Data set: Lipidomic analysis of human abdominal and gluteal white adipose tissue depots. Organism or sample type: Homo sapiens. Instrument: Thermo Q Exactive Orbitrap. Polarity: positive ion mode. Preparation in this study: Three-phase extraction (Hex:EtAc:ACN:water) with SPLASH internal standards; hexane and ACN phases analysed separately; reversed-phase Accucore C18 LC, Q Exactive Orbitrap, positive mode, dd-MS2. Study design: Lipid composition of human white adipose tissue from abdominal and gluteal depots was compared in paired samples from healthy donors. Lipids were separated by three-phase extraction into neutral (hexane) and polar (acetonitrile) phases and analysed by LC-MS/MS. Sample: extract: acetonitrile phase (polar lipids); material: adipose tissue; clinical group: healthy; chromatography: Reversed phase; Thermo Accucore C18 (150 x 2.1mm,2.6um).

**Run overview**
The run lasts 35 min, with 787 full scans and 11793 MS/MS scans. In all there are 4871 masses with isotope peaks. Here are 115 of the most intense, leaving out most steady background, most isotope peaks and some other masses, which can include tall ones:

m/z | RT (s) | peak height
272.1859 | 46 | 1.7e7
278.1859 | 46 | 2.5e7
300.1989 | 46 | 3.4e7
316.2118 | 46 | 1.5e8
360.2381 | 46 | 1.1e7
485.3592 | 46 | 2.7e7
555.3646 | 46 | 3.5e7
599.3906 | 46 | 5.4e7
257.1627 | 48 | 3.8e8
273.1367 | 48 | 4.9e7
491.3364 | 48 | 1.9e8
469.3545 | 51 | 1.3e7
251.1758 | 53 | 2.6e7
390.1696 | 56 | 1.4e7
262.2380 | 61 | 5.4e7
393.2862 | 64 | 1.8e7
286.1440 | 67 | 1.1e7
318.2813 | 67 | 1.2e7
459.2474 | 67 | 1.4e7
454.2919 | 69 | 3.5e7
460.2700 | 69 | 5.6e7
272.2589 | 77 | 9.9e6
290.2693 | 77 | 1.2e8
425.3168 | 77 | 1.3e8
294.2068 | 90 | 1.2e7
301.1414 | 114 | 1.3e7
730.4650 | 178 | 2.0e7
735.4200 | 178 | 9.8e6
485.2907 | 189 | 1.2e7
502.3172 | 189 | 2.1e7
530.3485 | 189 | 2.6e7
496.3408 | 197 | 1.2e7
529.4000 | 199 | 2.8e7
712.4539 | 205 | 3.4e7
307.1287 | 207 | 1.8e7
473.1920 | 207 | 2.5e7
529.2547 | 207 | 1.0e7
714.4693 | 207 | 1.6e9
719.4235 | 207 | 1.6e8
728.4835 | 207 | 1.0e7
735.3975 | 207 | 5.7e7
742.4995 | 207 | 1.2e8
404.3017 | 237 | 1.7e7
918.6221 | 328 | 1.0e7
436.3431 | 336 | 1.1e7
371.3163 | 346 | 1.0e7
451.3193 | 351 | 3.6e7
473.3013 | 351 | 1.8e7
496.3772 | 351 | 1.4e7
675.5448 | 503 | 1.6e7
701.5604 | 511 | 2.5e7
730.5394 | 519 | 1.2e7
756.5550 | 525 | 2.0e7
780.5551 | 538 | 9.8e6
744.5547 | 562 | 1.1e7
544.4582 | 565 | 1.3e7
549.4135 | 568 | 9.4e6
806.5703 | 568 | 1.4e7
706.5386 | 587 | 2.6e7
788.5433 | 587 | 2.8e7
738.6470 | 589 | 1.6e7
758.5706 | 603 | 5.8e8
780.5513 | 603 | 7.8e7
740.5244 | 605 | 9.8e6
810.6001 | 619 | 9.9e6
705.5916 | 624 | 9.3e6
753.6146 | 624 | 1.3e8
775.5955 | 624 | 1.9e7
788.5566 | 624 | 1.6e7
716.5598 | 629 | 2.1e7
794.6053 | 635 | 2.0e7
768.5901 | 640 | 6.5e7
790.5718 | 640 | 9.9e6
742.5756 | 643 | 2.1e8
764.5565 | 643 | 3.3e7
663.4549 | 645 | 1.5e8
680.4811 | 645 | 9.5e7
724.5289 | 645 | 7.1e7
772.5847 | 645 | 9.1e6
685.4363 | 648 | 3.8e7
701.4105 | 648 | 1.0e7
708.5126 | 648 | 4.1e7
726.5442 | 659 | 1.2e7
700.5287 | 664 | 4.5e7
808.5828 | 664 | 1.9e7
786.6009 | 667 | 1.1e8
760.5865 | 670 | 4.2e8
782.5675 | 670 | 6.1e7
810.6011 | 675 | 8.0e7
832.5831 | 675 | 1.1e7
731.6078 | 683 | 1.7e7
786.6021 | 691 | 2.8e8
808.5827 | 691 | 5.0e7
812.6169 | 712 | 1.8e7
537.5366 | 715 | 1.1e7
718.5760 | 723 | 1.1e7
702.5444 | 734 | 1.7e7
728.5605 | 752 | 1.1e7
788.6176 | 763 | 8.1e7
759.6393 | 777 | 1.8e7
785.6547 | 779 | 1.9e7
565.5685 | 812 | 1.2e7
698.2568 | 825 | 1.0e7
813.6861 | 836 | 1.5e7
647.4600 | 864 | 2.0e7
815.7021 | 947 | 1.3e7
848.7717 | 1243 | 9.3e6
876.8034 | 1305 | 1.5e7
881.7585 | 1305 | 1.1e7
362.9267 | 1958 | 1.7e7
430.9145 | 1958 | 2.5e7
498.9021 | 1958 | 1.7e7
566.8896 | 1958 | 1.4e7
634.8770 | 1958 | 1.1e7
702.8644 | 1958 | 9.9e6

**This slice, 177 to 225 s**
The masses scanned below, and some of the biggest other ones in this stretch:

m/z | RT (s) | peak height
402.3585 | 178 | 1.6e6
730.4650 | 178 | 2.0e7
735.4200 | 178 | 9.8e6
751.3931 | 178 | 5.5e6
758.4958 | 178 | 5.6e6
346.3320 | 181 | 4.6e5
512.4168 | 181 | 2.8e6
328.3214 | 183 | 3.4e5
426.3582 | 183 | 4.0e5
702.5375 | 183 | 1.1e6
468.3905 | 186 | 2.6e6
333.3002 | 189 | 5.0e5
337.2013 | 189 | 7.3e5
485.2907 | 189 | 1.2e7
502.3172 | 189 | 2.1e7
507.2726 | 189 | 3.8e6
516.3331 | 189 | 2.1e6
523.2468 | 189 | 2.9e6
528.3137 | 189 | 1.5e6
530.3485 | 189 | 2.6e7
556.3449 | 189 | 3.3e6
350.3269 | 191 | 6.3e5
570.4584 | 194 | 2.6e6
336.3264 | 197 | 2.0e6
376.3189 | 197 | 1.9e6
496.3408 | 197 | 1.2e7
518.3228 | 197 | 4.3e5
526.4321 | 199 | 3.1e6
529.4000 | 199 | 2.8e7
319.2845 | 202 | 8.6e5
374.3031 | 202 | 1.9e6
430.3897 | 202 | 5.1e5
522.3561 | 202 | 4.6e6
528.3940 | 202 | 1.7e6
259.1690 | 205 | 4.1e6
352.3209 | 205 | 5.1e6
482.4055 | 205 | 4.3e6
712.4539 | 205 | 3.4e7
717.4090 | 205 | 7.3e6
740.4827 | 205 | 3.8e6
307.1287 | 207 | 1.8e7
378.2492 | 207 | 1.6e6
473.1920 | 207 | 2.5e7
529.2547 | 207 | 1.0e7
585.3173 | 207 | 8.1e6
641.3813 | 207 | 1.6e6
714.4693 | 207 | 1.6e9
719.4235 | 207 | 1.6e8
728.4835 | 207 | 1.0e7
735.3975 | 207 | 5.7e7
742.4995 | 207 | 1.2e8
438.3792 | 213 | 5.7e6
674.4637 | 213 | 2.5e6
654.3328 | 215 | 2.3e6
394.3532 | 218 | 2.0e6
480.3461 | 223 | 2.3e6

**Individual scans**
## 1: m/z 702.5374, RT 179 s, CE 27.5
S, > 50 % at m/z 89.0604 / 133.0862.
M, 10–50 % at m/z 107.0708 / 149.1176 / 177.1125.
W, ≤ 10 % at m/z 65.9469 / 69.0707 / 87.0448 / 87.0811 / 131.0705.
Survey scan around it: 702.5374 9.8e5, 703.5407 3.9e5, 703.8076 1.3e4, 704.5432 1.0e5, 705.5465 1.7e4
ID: Peaks explained: 177.1125 C8H17O4+, 149.1176 C7H17O3+, 133.0862 C6H13O3+, 89.0604 C4H9O2+. Ion C35H76NO12+, likely [M+NH4]+ of C35H72O12; structure open. (p = 0.91) Class: Organooxygen compounds.

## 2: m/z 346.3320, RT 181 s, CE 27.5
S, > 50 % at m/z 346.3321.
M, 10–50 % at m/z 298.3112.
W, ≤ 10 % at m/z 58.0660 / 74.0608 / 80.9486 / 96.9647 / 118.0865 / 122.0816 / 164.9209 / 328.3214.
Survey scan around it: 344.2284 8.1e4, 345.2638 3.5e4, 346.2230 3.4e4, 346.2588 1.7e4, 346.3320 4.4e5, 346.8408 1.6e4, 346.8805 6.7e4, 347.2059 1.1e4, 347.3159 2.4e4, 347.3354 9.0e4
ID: Neutral losses: H2O to 328.3214. Tentatively N,N-bis(2-hydroxyethyl)hexadecan-1-amine oxide, CCCCCCCCCCCCCCCC[N+]([O-])(CCO)CCO or a related isomer (C20H43NO3, [M+H]+). (p = 0.58)

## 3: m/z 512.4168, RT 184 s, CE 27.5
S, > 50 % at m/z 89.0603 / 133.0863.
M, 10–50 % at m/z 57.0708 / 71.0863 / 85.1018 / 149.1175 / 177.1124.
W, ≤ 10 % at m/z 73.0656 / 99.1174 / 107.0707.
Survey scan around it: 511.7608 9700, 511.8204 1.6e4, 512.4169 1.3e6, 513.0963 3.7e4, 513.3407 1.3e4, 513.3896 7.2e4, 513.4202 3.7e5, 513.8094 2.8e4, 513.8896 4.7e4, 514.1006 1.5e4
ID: Assigned ions: 133.0863 C6H13O3+, 89.0603 C4H9O2+. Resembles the [M+NH4]+ spectrum of Polidocanol (CCCCCCCCCCCCOCCOCCOCCOCCOCCOCCOCCOCCOCCO, m/z 600.4681); the precursor differs by -C4H8O2. So [M+NH4]+ of C26H54O8. The scaffold is a hypothesis.

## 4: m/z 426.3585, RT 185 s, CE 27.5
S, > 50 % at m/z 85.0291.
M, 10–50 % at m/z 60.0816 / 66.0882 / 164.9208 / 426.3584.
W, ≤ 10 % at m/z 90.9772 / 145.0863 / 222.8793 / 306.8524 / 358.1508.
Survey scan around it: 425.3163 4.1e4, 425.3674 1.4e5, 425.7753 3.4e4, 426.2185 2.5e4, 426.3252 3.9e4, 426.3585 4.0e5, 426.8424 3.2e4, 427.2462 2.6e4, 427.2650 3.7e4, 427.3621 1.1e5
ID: Assigned product ions: 85.0291 C4H5O2+, 60.0816 C3H10N+. Fragments are those of a acylcarnitine. Mass fits CAR 18:1, C25H47NO4, as [M+H]+.

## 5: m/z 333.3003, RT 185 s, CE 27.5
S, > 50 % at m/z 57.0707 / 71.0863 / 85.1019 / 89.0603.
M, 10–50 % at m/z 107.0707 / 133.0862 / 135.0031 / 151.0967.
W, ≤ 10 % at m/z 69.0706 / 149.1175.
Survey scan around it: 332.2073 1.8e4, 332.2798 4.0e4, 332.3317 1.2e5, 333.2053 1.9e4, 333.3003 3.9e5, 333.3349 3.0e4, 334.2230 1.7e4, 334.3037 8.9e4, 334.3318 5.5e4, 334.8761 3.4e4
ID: Tentatively 2-[2-(2-tridecoxyethoxy)ethoxy]ethanol, CCCCCCCCCCCCCOCCOCCOCCO or a related isomer (C19H40O4, [M+H]+). (p = 0.51). Class: Organooxygen compounds.
Chance of each structure for C19H40O4 [M+H]+: 2-[2-(2-tridecoxyethoxy)ethoxy]ethanol, CCCCCCCCCCCCCOCCOCCOCCO: 0.38; 2-[2-[2-(11-methyldodecoxy)ethoxy]ethoxy]ethanol, CC(C)CCCCCCCCCCOCCOCCOCCO: 0.04; other: 0.58

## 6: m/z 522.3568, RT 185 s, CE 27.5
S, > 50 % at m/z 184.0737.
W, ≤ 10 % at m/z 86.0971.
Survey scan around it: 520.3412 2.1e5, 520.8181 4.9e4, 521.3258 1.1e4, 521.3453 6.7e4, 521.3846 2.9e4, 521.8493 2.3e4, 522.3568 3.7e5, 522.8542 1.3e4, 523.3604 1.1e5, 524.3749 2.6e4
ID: Composition C26H53NO7P+; not identified further. (p = 1.00) Class: Glycerophospholipids.

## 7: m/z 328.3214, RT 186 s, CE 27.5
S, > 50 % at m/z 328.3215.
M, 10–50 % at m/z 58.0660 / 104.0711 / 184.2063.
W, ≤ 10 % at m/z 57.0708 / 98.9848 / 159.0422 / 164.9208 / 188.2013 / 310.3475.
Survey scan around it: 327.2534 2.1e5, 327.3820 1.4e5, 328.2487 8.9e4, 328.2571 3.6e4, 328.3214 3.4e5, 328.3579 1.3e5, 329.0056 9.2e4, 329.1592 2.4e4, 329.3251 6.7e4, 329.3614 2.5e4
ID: Appears at about the same time as scan 2, and together they fit one molecule, C20H43NO3, as [M+H]+ there and [M+H-H2O]+ here. The ion is then C20H42NO2+.

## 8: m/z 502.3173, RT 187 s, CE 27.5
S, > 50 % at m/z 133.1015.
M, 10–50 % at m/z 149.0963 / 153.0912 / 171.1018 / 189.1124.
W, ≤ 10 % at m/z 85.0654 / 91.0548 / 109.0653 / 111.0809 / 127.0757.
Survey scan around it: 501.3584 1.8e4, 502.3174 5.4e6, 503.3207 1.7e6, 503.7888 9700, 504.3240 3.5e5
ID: Level 3: C29H40O6 | [M+NH4]+ | CCCc1ccc(C2OC(C(O)CO)C3OC(c4ccc(CCC)cc4)OC(CCC)C3O2)cc1 or isomer

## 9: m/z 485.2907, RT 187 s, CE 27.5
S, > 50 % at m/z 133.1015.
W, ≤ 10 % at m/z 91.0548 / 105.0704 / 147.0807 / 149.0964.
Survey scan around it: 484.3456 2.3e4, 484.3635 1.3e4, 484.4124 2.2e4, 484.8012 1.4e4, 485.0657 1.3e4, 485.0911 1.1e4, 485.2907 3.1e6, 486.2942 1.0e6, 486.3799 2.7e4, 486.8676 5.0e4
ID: Appears at about the same time as scan 8, and the two masses fit one molecule, C29H40O6, as [M+NH4]+ there and [M+H]+ here. [M+H]+ of C29H40O6; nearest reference C12OC(c3ccc(CCC)cc3)OC(CCC)C1OC(c1ccc(CCC)cc1)OC2C(O)CO, or a close isomer. Belongs to Benzenoids > Benzene and substituted derivatives.

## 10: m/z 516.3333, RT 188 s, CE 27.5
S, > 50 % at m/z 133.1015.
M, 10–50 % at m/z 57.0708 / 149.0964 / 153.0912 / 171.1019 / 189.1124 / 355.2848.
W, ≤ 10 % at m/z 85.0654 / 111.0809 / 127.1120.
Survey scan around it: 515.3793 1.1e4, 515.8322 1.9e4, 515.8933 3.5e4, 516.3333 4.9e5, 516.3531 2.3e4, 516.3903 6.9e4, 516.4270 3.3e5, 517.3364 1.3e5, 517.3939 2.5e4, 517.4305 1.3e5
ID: Tentative composition C30H46NO6+. (p = 0.76)

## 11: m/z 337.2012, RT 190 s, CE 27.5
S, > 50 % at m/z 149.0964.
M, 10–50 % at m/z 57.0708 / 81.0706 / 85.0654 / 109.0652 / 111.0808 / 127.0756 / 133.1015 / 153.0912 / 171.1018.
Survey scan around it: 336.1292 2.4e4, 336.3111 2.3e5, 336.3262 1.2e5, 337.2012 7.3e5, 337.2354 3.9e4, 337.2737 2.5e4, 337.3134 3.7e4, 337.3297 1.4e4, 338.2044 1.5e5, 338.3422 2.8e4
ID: Fragments: 149.0964 C10H13O+, 133.1015 C10H13+, 111.0808 C7H11O+. Ion C19H29O5+, likely [M+H]+ of C19H28O5; structure open. (p = 0.92)

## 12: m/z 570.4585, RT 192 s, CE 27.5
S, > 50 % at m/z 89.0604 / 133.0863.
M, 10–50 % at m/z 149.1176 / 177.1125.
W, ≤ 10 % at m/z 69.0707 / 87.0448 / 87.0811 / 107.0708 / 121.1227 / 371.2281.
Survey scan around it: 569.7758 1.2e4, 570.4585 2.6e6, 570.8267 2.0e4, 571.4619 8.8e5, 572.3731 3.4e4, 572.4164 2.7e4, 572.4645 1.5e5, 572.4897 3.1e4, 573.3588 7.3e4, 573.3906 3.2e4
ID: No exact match. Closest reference: Polidocanol, CCCCCCCCCCCCOCCOCCOCCOCCOCCOCCOCCOCCOCCO ([M+NH4]+ 600.4681), shifted by -30.0106 (-CH2O). Likely C29H60O9, observed as [M+NH4]+. The link is tentative.

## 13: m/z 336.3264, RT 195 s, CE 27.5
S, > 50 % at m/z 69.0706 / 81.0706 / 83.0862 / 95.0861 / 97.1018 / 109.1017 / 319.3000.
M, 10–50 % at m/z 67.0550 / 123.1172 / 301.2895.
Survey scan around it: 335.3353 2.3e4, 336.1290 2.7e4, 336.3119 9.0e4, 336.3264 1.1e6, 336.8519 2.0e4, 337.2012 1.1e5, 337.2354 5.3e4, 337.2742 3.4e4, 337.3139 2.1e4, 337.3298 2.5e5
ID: Composition C22H42NO+; not identified further. (p = 0.99)

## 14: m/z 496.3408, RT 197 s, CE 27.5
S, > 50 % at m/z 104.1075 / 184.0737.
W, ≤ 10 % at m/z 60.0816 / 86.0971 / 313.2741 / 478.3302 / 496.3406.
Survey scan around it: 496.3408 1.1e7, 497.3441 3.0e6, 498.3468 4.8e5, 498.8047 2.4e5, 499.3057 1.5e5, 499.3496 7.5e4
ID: Fragments: 478.3302 C24H49NO6P+, 184.0737 C5H15NO4P+, 104.1075 C5H14NO+, 86.0971 C5H12N+. Lipid: LPC 16:0 (C24H50NO7P, [M+H]+).

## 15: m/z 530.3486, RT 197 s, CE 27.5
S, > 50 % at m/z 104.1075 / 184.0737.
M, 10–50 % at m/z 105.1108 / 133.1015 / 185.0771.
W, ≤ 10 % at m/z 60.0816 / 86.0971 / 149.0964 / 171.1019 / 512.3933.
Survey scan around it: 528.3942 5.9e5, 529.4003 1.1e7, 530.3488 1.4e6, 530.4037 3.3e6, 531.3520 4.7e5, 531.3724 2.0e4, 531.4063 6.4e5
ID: By mass alone: 133.1015 C10H13+, 104.1075 C5H14NO+, 86.0971 C5H12N+. Often a marker: 104.1075 (choline); isomers are possible. The spectrum may be mixed.

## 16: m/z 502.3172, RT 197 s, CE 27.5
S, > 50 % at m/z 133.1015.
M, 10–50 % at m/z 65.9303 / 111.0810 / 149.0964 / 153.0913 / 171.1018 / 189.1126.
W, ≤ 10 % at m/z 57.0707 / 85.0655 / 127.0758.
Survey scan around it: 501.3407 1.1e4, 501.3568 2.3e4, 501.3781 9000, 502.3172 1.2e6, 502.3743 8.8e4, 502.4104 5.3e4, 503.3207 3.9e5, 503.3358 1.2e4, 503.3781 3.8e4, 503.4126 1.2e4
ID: Peaks explained: 171.1018 C9H15O3+, 149.0964 C10H13O+, 133.1015 C10H13+. Likely CCCc1ccc(C2OC(C(O)CO)C3OC(c4ccc(CCC)cc4)OC(CCC)C3O2)cc1 (C29H40O6, [M+NH4]+). (p = 0.77). Class: Benzene and substituted derivatives.
Chance of each structure for C29H40O6 [M+NH4]+: CCCc1ccc(C2OC(C(O)CO)C3OC(c4ccc(CCC)cc4)OC(CCC)C3O2)cc1: 0.77; other: 0.23

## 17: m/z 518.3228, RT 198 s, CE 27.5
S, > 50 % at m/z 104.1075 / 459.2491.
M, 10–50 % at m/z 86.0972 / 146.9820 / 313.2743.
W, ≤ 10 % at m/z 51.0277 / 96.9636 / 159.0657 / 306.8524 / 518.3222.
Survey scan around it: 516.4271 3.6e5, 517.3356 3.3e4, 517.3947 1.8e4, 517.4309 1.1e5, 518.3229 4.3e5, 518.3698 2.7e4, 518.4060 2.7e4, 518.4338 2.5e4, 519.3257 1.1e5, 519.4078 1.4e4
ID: Appears at about the same time as scan 14, and together they fit one molecule, C24H50NO7P, as [M+H]+ there and [M+Na]+ here. [M+Na]+ of LPC 16:0, C24H50NO7P; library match, given at the level the spectrum supports. (lysophosphatidylcholine)

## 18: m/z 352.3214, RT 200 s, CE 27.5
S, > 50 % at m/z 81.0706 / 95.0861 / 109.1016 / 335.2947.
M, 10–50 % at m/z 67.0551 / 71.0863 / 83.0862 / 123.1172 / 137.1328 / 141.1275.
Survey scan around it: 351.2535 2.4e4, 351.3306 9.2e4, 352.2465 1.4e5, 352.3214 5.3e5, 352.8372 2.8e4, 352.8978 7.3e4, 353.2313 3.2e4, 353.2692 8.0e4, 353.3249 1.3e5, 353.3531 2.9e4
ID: Composition C22H42NO2+; not identified further. (p = 1.00)

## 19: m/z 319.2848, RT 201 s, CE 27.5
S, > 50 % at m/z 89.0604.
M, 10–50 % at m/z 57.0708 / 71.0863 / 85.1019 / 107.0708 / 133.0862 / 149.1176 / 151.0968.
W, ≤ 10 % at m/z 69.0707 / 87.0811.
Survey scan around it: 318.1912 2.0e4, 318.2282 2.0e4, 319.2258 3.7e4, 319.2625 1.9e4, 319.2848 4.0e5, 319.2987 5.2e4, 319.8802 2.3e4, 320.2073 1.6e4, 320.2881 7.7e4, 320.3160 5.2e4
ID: Assigned ions: 151.0968 C6H15O4+, 107.0708 C4H11O3+, 85.1019 C6H13+, 71.0863 C5H11+, 57.0708 C4H9+. [M+H]+, C18H38O4, CCCCCCCCCCCCOCCOCCOCCO, Triethylene Glycol Monododecyl Ether [level 2] Chain, branch and double-bond positions are not determined.

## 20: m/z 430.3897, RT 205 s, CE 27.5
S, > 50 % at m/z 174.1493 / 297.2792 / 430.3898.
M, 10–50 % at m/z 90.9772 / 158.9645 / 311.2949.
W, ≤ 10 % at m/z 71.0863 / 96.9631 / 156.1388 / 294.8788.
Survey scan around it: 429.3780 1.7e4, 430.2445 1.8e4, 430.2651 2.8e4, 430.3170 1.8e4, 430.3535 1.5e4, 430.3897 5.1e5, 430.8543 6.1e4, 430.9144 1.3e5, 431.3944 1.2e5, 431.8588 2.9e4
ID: Fragments: 311.2949 C20H39O2+, 297.2792 C19H37O2+, 174.1493 C9H20NO2+. Ion C25H52NO4+, likely [M+H]+ of C25H51NO4; structure open. (p = 0.95). Class: Fatty Acyls.
Chance of each structure for C25H51NO4 [M+H]+: CCCCCCCCCCCCCCCC(=O)OC(C)CN(CC(C)O)CC(C)O (in silico): 0.13; other: 0.87

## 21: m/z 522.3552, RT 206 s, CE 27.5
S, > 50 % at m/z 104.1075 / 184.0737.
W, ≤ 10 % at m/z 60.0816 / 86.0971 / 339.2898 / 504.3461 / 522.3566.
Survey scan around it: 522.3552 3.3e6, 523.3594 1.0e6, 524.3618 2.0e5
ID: Peaks explained: 184.0737 C5H15NO4P+, 104.1075 C5H14NO+, 86.0971 C5H12N+. lysophosphatidylcholine; LPC 18:1; C26H52NO7P; [M+H]+.

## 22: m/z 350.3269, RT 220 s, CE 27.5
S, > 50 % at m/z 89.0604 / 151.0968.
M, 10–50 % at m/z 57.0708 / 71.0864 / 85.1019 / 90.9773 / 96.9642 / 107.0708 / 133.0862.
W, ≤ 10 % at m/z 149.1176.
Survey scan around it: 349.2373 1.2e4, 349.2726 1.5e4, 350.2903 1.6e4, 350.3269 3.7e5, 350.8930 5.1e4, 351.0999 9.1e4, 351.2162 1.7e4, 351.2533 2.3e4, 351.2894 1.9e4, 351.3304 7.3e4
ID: This mass peaks at the same time as that of scan 5, and together they fit one molecule, C19H40O4, as [M+H]+ there and [M+NH4]+ here. Tentatively 2-[2-(2-tridecoxyethoxy)ethoxy]ethanol, CCCCCCCCCCCCCOCCOCCOCCO or a related isomer (C19H40O4, [M+NH4]+). (p = 0.56) Class: Organooxygen compounds.

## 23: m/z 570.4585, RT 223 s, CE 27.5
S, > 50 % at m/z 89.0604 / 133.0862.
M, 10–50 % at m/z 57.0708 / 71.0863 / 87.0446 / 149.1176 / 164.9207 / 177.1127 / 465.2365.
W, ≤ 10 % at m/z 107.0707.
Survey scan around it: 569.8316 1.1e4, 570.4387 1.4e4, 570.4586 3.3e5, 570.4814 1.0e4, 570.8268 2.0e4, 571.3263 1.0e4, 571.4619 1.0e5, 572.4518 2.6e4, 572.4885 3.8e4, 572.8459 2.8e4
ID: Ion C29H64NO9+, likely [M+NH4]+ of C29H60O9; structure open. (p = 0.92). Class: Organooxygen compounds.
Chance of each structure for C29H60O9 [M+NH4]+: CCCCCCCCCCCCCOCCOCCOCCOCCOCCOCCOCCOCCO: 0.13; CCCCCCCCCCCC(C)OCCOCCOCCOCCOCCOCCOCCOCCO: 0.10; CCCCCCCCCCOCCOCCOCCOCCOCCOCCOCCOCCOC(C)C: 0.05; CC(C)CCCCCCCCCCOCCOCCOCCOCCOCCOCCOCCOCCO: 0.03; other: 0.69

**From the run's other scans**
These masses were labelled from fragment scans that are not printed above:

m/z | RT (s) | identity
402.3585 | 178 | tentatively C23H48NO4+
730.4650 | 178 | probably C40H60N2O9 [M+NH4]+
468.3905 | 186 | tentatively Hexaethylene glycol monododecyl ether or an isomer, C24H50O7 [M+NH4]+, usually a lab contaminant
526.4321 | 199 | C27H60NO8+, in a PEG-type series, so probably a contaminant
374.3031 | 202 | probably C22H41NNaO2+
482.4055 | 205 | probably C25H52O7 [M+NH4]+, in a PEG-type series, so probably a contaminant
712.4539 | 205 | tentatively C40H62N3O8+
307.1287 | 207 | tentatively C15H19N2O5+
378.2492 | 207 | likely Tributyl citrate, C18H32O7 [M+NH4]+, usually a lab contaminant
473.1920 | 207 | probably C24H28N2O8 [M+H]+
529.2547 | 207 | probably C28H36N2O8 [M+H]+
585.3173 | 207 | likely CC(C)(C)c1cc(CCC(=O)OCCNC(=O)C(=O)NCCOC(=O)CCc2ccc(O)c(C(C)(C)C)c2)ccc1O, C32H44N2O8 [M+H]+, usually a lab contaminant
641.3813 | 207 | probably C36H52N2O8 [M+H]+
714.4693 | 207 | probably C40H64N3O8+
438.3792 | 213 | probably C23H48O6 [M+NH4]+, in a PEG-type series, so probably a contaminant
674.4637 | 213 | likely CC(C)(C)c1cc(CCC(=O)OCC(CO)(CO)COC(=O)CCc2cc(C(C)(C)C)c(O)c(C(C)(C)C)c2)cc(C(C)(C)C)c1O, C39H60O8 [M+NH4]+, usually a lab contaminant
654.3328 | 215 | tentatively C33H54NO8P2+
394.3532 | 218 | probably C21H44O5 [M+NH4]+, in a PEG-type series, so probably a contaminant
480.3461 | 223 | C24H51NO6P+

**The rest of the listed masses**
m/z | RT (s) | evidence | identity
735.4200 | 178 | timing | probably [M+Na]+ of the molecule that gives 730.4650 (C40H60N2O9)
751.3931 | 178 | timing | probably [M+K]+ of the molecule that gives 730.4650 (C40H60N2O9)
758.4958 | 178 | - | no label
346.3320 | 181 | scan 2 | tentatively N,N-bis(2-hydroxyethyl)hexadecan-1-amine oxide or an isomer, C20H43NO3 [M+H]+, usually a lab contaminant
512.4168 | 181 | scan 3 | probably C26H54O8 [M+NH4]+, in a PEG-type series, so probably a contaminant
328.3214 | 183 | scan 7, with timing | probably [M+H-H2O]+ of the molecule that gives 346.3320 (C20H43NO3), usually a lab contaminant
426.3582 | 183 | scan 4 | CAR 18:1, C25H47NO4 [M+H]+
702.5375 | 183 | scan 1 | probably C35H72O12 [M+NH4]+
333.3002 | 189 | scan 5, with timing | probably [M+H]+ of the molecule that gives 350.3269 (tentatively 2-[2-(2-tridecoxyethoxy)ethoxy]ethanol or an isomer), usually a lab contaminant
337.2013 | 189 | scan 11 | probably C19H28O5 [M+H]+
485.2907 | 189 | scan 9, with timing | probably [M+H]+ of the molecule that gives 502.3172 (C29H40O6)
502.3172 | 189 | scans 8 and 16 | likely CCCc1ccc(C2OC(C(O)CO)C3OC(c4ccc(CCC)cc4)OC(CCC)C3O2)cc1, C29H40O6 [M+NH4]+
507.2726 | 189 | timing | probably [M+Na]+ of the molecule that gives 502.3172 (C29H40O6)
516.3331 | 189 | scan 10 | tentatively C30H46NO6+
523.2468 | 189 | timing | probably [M+K]+ of the molecule that gives 502.3172 (C29H40O6)
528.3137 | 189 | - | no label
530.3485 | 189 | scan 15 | no label
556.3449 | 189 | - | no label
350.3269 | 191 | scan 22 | tentatively 2-[2-(2-tridecoxyethoxy)ethoxy]ethanol or an isomer, C19H40O4 [M+NH4]+, usually a lab contaminant
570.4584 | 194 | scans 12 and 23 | probably C29H60O9 [M+NH4]+, in a PEG-type series, so probably a contaminant
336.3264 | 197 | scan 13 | C22H42NO+
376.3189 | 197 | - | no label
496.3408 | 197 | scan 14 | LPC 16:0, C24H50NO7P [M+H]+
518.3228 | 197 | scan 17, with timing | probably [M+Na]+ of the molecule that gives 496.3408 (LPC 16:0)
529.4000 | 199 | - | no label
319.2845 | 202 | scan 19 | putatively Triethylene Glycol Monododecyl Ether or an isomer, C18H38O4 [M+H]+, usually a lab contaminant
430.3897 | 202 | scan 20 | probably C25H51NO4 [M+H]+
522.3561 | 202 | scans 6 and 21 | LPC 18:1, C26H52NO7P [M+H]+
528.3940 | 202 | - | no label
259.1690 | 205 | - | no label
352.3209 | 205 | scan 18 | C22H42NO2+
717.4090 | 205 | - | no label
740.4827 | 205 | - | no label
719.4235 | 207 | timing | probably [M+Na]+ of the molecule that gives 714.4693 (C40H60N2O8)
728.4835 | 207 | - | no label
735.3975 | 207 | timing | probably [M+K]+ of the molecule that gives 714.4693 (C40H60N2O8)
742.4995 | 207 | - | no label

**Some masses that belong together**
- At 178 s, 3 masses probably come from one molecule, C40H60N2O9: 730.4650 [M+NH4]+, 735.4200 [M+Na]+ and 751.3931 [M+K]+.
- At 181 s, 2 masses probably come from one molecule, tentatively N,N-bis(2-hydroxyethyl)hexadecan-1-amine oxide or an isomer (C20H43NO3), usually a lab contaminant: 346.3320 [M+H]+ and 328.3214 [M+H-H2O]+.
- At 189 s, 4 masses probably come from one molecule, likely CCCc1ccc(C2OC(C(O)CO)C3OC(c4ccc(CCC)cc4)OC(CCC)C3O2)cc1 (C29H40O6): 502.3172 [M+NH4]+, 485.2907 [M+H]+, 507.2726 [M+Na]+ and 523.2468 [M+K]+.
- At 191 s, 2 masses probably come from one molecule, tentatively 2-[2-(2-tridecoxyethoxy)ethoxy]ethanol or an isomer (C19H40O4), usually a lab contaminant: 350.3269 [M+NH4]+ and 333.3002 [M+H]+.
- At 197 s, 2 masses probably come from one molecule, LPC 16:0 (C24H50NO7P): 496.3408 [M+H]+ and 518.3228 [M+Na]+.
- At 207 s, 3 masses probably come from one molecule, C40H60N2O8: 714.4693 [M+NH4]+, 719.4235 [M+Na]+ and 735.3975 [M+K]+.